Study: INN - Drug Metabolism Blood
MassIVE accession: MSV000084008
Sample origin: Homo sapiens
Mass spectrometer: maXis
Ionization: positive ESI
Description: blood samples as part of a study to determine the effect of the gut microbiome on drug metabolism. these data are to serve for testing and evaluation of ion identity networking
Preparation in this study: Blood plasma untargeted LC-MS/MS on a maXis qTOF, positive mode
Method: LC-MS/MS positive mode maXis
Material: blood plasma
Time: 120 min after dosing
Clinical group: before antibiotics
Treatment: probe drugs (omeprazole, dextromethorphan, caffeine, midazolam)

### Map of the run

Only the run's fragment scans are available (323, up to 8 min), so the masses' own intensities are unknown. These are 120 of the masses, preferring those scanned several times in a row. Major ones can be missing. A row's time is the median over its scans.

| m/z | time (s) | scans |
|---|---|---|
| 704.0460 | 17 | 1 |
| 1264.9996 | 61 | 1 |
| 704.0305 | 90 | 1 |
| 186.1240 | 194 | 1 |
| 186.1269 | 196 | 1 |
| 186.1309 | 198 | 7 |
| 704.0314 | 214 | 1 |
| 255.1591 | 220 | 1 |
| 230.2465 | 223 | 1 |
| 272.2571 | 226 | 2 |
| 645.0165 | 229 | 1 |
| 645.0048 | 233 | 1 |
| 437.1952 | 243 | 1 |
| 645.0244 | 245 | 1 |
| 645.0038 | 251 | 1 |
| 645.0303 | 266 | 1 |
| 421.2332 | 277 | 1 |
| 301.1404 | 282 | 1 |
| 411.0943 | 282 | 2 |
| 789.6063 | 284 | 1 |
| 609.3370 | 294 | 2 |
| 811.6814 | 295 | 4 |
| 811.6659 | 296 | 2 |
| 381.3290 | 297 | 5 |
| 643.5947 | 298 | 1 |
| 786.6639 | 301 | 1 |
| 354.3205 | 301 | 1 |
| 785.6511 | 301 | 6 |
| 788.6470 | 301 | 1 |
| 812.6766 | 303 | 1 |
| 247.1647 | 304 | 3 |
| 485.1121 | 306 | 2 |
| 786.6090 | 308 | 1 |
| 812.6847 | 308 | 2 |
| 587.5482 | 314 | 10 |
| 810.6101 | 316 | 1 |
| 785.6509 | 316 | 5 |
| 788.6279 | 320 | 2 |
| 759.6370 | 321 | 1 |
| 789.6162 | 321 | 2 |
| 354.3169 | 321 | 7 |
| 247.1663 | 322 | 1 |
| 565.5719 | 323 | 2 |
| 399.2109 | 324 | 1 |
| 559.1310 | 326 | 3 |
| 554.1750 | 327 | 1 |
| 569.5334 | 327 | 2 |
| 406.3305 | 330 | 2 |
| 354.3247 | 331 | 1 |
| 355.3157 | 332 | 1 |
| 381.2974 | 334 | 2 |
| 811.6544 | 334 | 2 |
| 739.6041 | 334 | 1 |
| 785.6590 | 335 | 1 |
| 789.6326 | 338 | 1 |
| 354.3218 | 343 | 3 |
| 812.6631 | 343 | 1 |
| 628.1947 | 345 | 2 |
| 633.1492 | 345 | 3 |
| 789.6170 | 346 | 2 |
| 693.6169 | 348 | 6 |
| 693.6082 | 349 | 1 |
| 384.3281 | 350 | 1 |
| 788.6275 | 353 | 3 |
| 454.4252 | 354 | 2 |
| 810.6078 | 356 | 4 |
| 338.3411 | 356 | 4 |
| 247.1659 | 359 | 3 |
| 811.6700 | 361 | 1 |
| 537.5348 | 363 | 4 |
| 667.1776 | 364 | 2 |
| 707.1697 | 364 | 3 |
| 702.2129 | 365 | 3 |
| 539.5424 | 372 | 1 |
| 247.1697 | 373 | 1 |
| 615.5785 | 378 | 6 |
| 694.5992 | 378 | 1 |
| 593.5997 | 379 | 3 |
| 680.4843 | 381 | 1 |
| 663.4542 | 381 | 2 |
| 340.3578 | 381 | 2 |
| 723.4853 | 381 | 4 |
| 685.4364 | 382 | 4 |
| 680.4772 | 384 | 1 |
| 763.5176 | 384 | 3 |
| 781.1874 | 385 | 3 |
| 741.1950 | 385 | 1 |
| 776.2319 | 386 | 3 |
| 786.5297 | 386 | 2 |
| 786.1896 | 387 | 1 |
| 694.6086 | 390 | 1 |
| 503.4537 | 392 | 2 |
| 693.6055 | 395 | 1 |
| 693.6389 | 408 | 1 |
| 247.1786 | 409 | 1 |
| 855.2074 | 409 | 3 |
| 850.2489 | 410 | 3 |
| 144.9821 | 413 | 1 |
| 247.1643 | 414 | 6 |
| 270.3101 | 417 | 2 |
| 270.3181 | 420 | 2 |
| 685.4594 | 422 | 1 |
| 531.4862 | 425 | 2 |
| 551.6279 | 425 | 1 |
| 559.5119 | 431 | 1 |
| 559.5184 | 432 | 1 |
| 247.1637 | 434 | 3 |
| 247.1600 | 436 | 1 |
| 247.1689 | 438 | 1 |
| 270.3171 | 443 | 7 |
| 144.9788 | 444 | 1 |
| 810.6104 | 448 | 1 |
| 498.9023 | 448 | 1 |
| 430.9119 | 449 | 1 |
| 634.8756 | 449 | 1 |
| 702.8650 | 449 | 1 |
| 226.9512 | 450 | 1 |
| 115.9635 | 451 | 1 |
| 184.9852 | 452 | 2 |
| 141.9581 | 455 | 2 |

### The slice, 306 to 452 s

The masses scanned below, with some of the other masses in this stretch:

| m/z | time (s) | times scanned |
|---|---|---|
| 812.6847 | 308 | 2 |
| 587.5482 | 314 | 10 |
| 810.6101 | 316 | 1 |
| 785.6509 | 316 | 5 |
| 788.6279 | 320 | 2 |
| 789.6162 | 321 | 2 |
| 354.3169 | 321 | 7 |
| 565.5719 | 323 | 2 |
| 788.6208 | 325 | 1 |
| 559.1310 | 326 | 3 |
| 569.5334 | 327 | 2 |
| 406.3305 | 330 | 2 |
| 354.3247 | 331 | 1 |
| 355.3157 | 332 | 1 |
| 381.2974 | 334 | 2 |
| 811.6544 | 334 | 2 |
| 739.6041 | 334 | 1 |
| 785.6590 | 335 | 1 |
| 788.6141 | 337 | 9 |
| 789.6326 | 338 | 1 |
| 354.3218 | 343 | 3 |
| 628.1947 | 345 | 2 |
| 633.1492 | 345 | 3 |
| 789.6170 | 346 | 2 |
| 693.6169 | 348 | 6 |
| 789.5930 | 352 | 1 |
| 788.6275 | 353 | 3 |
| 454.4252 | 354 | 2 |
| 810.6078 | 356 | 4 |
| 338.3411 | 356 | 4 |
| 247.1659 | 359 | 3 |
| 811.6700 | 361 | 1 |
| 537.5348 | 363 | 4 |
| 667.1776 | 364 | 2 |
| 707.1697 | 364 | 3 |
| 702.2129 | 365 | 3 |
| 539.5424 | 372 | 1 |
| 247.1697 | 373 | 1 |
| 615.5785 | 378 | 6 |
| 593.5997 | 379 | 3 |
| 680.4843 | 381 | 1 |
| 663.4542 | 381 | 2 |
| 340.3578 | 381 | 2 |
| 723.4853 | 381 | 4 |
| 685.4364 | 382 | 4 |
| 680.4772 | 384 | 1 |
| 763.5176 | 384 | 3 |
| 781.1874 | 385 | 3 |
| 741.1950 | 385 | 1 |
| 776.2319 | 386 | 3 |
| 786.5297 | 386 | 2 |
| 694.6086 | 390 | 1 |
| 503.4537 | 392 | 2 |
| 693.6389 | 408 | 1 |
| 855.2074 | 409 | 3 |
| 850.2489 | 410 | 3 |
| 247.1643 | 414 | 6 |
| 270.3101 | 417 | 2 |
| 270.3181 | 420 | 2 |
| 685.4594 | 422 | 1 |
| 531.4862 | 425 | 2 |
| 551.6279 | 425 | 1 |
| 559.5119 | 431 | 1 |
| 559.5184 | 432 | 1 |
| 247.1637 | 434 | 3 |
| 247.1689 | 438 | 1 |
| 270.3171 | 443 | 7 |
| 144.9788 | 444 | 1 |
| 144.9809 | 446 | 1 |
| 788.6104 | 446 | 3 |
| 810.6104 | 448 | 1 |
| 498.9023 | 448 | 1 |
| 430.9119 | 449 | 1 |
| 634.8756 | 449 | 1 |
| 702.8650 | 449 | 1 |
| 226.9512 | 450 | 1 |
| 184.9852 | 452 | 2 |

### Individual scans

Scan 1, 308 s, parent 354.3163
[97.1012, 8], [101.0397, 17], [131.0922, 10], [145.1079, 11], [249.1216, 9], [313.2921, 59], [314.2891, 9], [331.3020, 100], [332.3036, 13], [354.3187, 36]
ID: By mass alone: 97.1012 C7H13+. Formula: undetermined. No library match.

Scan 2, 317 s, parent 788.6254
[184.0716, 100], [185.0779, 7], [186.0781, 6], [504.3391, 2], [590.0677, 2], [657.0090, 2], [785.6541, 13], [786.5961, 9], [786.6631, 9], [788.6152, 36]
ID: C44H87NO8P+; most likely C44H86NO8P as [M+H]+. No structure assigned.
Peaks: 184.0716 C5H15NO4P+ | 788.6152 C44H87NO8P+ (precursor)

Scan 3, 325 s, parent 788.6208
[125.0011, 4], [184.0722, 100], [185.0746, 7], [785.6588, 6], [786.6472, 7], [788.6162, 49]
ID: phosphatidylcholine; PC 36:1; C44H86NO8P; [M+H]+.
Peaks: 184.0722 C5H15NO4P+ | 788.6162 C44H87NO8P+ (precursor)

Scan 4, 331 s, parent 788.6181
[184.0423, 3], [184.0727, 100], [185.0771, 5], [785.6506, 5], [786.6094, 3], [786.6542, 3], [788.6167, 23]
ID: Lipid: PC 36:1 (C44H86NO8P, [M+H]+). Sum composition; the individual chains are not resolved.
Peaks: 184.0727 C5H15NO4P+ | 788.6167 C44H87NO8P+ (precursor)

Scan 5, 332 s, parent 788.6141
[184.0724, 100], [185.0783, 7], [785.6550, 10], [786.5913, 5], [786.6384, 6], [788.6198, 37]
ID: Fragments are those of a phosphatidylcholine. Mass fits PC 36:1, C44H86NO8P, as [M+H]+.
Peaks: 184.0724 C5H15NO4P+ | 788.6198 C44H87NO8P+ (precursor)

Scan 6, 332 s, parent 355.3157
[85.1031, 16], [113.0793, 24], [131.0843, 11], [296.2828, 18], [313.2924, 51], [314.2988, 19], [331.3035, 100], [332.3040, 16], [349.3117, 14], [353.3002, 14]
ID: By mass alone: 85.1031 C6H13+. Formula: undetermined. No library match.

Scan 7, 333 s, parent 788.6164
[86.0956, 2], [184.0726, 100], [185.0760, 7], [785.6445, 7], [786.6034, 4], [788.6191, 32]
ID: Level 3: PC 36:1 | C44H86NO8P | [M+H]+.
Peaks: 184.0726 C5H15NO4P+ | 788.6191 C44H87NO8P+ (precursor)

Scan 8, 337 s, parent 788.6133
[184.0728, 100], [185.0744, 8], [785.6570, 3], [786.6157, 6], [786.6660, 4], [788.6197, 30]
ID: Lipid: PC 36:1 (C44H86NO8P, [M+H]+). Only the total of carbons and double bonds is known.
Peaks: 184.0728 C5H15NO4P+ | 788.6197 C44H87NO8P+ (precursor)

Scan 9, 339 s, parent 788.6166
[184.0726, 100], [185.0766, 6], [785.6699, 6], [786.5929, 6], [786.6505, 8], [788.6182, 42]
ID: [M+H]+ of PC 36:1, C44H86NO8P (rule-based lipid annotation). Sum composition; the individual chains are not resolved.
Peaks: 184.0726 C5H15NO4P+ | 788.6182 C44H87NO8P+ (precursor)

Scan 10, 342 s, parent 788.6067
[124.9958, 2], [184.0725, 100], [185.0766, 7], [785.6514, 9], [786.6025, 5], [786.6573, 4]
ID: Ion formula probably C44H85NO8P+. The selected precursor is its M+2 isotope peak.

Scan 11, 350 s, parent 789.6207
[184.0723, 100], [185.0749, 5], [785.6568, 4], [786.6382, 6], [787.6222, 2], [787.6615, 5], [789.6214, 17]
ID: A weak lead: PC 36:1, C44H86NO8P, [M+H]+. The selected precursor is its M+1 isotope peak.

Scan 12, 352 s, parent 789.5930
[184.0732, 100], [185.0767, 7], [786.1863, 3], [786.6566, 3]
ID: C46H82N2O6P+; most likely C46H81N2O6P as [M+H]+. No structure assigned.
Peaks: 184.0732 C5H15NO4P+

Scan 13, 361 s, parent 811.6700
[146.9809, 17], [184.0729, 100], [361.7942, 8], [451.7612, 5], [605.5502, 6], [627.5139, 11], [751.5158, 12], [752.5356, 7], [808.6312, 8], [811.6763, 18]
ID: C47H92N2O6P+; most likely C47H91N2O6P as [M+H]+. No structure assigned. Class: Sphingolipids.
Peaks: 184.0729 C5H15NO4P+ | 627.5139 C37H72O5P+ | 811.6763 C47H92N2O6P+ (precursor)

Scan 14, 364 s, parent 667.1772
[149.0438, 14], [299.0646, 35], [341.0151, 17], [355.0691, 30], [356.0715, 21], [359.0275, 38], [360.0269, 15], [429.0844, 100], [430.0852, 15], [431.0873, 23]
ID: Likely siloxane background ion. A better scan would help confirm this.

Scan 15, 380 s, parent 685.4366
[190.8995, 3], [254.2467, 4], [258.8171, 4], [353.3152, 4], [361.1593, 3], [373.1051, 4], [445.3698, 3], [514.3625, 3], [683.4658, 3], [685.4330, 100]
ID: Ion formula C42H63NaO4P+; adduct and structure open. This ion alone may not settle the call.

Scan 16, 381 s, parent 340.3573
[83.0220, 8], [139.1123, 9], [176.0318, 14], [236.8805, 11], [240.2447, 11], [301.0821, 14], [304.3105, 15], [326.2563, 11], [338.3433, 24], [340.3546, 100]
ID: Ion formula probably C22H46NO+. A better scan would help confirm this.

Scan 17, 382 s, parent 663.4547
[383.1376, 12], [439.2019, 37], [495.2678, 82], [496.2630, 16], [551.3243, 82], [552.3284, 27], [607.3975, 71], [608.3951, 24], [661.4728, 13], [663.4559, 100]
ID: Likely Tris(2,4-di-tert-butylphenyl)phosphate, CC(C)(C)c1ccc(OP(=O)(Oc2ccc(C(C)(C)C)cc2C(C)(C)C)Oc2ccc(C(C)(C)C)cc2C(C)(C)C)c(C(C)(C)C)c1 (C42H63O4P, [M+H]+).
Peaks: 383.1376 C22H24O4P+ | 439.2019 C26H32O4P+ | 495.2678 C30H40O4P+ | 551.3243 C34H48O4P+ | 607.3975 C38H56O4P+ loss of C4H8 | 663.4559 C42H64O4P+ (precursor)
Candidates for C42H63O4P [M+H]+, with the chance of each: 78% Tris(2,4-di-tert-butylphenyl)phosphate, CC(C)(C)c1ccc(OP(=O)(Oc2ccc(C(C)(C)C)cc2C(C)(C)C)Oc2ccc(C(C)(C)C)cc2C(C)(C)C)c(C(C)(C)C)c1 | 22% not listed

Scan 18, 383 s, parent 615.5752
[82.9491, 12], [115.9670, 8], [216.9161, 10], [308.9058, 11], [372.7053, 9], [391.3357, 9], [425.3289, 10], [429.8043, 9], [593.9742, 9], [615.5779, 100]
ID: Ion formula probably C38H76N2NaO2+. This ion alone may not settle the call.

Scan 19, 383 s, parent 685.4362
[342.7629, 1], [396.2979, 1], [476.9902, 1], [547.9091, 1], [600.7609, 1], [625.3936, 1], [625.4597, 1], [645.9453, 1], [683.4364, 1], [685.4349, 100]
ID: Appears at about the same time as scan 17, and the two masses fit one molecule, C42H63O4P, as [M+H]+ there and [M+Na]+ here. That would make the ion C42H63NaO4P+.

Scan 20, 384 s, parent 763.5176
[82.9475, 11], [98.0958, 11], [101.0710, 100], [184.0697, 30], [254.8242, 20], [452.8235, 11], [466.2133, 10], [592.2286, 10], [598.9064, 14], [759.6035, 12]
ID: By mass alone: 101.0710 C4H9N2O+, 98.0958 C6H12N+. Formula: undetermined. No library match.

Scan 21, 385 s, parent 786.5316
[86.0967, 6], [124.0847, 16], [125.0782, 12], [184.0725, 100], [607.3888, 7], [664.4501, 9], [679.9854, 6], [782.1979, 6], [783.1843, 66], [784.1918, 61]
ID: Ion formula probably C42H77NO10P+. A better scan would help confirm this. Much of the strong signal is not assigned to this ion.

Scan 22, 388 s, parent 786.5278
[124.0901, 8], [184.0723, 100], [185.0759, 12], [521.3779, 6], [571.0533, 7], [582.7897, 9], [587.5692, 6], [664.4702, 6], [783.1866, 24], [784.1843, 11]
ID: Ion formula probably C42H77NO10P+.
Peaks: 184.0723 C5H15NO4P+ | 664.4702 C38H67NO6P+

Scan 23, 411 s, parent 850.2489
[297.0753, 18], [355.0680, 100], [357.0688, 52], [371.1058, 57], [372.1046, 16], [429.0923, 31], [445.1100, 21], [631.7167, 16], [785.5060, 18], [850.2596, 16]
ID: Likely siloxane background ion. A better scan would help confirm this.

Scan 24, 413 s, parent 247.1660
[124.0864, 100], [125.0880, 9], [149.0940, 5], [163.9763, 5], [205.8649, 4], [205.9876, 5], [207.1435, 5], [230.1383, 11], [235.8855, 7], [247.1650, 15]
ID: Ion formula probably C12H19N6+. A better scan would help confirm this.
Peaks: 124.0864 C6H10N3+ | 230.1383 C12H16N5+ loss of NH3 | 247.1650 C12H19N6+ (precursor)

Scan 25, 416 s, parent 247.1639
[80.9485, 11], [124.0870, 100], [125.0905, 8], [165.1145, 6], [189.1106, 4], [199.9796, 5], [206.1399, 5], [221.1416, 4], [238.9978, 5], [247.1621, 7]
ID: Ion formula probably C12H19N6+. A better scan would help confirm this.
Peaks: 124.0870 C6H10N3+ | 165.1145 C8H13N4+ loss of C4H6N2 | 206.1399 C10H16N5+ loss of C2H3N

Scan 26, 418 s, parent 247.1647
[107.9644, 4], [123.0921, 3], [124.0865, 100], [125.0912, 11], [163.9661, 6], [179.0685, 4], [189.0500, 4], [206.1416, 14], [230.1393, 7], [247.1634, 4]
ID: Ion formula probably C12H19N6+. A better scan would help confirm this.
Peaks: 124.0865 C6H10N3+ | 206.1416 C10H16N5+ loss of C2H3N | 230.1393 C12H16N5+ loss of NH3

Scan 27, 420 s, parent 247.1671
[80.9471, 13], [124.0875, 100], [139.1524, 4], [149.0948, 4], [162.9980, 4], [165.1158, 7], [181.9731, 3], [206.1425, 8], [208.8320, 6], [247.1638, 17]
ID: Ion formula C12H19N6+; adduct and structure open. A better scan would help confirm this.
Peaks: 124.0875 C6H10N3+ | 247.1638 C12H19N6+ (precursor)

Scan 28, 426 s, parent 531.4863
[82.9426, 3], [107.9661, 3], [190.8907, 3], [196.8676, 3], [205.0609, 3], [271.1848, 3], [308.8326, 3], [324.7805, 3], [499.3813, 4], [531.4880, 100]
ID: Ion formula C32H64N2NaO2+; adduct and structure open. This ion alone may not settle the call.

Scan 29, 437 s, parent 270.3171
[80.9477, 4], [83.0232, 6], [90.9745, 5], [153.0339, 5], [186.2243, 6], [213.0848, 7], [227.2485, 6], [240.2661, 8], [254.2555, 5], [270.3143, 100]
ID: Ion formula probably C18H40N+.

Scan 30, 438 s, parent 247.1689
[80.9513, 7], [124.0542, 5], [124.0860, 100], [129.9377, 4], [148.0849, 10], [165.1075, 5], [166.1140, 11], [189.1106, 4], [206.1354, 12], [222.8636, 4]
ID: Ion formula probably C12H19N6+. A better scan would help confirm this.
Peaks: 124.0860 C6H10N3+

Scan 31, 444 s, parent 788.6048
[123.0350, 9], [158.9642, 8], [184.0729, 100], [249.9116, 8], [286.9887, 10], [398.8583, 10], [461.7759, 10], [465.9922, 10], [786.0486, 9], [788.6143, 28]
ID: Ion formula probably C44H85NO8P+. The selected precursor is its M+2 isotope peak.

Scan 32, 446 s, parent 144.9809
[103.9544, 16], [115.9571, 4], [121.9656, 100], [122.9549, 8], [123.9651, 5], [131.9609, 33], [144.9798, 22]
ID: Likely inorganic or metal-containing ion.

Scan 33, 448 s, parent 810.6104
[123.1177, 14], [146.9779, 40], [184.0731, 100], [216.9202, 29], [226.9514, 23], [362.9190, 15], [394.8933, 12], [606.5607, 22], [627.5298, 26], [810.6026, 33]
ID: Ion formula probably C46H85NO8P+. A better scan would help confirm this.

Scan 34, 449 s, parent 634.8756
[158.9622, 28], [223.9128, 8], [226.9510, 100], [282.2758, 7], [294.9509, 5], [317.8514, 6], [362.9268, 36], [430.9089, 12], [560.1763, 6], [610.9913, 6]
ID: Likely salt cluster ion.

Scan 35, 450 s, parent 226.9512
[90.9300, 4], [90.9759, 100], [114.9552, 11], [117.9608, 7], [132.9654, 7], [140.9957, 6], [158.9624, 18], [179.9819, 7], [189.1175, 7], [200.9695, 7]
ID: Likely salt cluster ion. A better scan would help confirm this.

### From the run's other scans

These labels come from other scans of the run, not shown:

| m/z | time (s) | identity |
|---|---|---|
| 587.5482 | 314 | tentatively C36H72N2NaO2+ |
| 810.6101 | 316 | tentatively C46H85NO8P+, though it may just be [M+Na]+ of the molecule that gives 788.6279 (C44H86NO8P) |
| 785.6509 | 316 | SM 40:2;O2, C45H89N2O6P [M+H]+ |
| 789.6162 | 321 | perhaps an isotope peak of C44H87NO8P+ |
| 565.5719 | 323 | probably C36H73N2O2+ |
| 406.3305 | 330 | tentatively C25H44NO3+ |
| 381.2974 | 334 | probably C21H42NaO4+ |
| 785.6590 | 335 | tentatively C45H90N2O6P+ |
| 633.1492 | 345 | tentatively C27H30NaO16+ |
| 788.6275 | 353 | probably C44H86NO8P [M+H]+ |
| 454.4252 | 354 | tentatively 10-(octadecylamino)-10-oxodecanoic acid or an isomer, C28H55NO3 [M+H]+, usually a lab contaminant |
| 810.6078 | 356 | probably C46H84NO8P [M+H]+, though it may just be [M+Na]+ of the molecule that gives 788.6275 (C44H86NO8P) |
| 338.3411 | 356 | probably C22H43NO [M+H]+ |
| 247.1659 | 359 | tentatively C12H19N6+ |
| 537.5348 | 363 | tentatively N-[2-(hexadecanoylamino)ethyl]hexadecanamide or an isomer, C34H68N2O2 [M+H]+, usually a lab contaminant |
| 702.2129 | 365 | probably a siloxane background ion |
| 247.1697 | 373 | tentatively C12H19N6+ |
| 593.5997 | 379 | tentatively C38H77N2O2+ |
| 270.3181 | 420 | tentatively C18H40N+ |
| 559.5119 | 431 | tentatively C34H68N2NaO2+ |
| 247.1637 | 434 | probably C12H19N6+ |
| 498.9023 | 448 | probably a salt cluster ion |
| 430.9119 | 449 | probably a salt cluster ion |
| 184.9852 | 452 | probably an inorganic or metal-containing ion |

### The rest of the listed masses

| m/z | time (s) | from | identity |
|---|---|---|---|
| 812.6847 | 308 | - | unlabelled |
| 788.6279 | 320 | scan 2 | probably C44H86NO8P [M+H]+ |
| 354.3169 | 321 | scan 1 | unlabelled |
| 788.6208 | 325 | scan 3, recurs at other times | PC 36:1, C44H86NO8P [M+H]+ (perhaps background, or a peak's tail) |
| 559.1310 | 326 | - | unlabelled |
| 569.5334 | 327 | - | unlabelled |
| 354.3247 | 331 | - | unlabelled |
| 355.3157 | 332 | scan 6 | unlabelled |
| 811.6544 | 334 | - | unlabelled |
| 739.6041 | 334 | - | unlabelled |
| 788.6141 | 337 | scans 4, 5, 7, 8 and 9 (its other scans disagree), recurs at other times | PC 36:1, C44H86NO8P [M+H]+ (perhaps background, or a peak's tail) |
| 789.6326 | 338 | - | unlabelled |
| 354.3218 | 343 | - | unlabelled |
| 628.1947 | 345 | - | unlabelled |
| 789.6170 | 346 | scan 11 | perhaps an isotope peak of C44H87NO8P+ |
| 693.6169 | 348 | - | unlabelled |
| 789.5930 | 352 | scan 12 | probably C46H81N2O6P [M+H]+ |
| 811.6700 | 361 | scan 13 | probably C47H91N2O6P [M+H]+ |
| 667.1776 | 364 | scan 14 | probably a siloxane background ion |
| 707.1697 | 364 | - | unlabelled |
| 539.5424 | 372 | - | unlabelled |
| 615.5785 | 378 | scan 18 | tentatively C38H76N2NaO2+ |
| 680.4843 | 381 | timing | probably [M+NH4]+ of the molecule that gives 663.4542 (likely Tris(2,4-di-tert-butylphenyl)phosphate), usually a lab contaminant |
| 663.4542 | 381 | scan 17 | likely Tris(2,4-di-tert-butylphenyl)phosphate, C42H63O4P [M+H]+, usually a lab contaminant |
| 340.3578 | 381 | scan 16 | tentatively C22H46NO+ |
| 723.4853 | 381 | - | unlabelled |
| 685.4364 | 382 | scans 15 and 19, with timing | probably [M+Na]+ of the molecule that gives 663.4542 (likely Tris(2,4-di-tert-butylphenyl)phosphate), usually a lab contaminant |
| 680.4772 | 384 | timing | probably [M+NH4]+ of the molecule that gives 663.4542 (likely Tris(2,4-di-tert-butylphenyl)phosphate), usually a lab contaminant |
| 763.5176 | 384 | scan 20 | unlabelled |
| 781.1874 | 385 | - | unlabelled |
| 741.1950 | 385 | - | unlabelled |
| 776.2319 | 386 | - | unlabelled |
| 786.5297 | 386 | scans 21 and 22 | tentatively C42H77NO10P+ (the spectrum may be mixed) |
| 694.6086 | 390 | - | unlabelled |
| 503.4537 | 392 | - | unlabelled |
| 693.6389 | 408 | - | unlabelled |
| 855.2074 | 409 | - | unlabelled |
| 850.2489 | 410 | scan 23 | probably a siloxane background ion |
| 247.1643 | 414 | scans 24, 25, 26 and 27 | tentatively C12H19N6+ |
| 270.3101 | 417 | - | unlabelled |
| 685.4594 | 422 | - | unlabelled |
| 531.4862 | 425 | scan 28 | probably C32H64N2NaO2+ |
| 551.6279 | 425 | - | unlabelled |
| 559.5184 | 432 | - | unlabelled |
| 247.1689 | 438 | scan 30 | tentatively C12H19N6+ |
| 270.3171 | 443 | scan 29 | tentatively C18H40N+ |
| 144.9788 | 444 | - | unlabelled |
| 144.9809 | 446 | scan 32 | probably an inorganic or metal-containing ion |
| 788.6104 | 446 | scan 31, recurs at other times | perhaps an isotope peak of C44H85NO8P+ (perhaps background, or a peak's tail) |
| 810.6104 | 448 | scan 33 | tentatively C46H85NO8P+ |
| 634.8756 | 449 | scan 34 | probably a salt cluster ion |
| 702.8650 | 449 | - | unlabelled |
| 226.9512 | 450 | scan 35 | probably a salt cluster ion |

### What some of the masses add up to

- At 381 s, 4 masses probably come from one molecule, likely Tris(2,4-di-tert-butylphenyl)phosphate (C42H63O4P), usually a lab contaminant: 663.4542 [M+H]+, 685.4364 [M+Na]+, 680.4772 [M+NH4]+ and 680.4843 [M+NH4]+.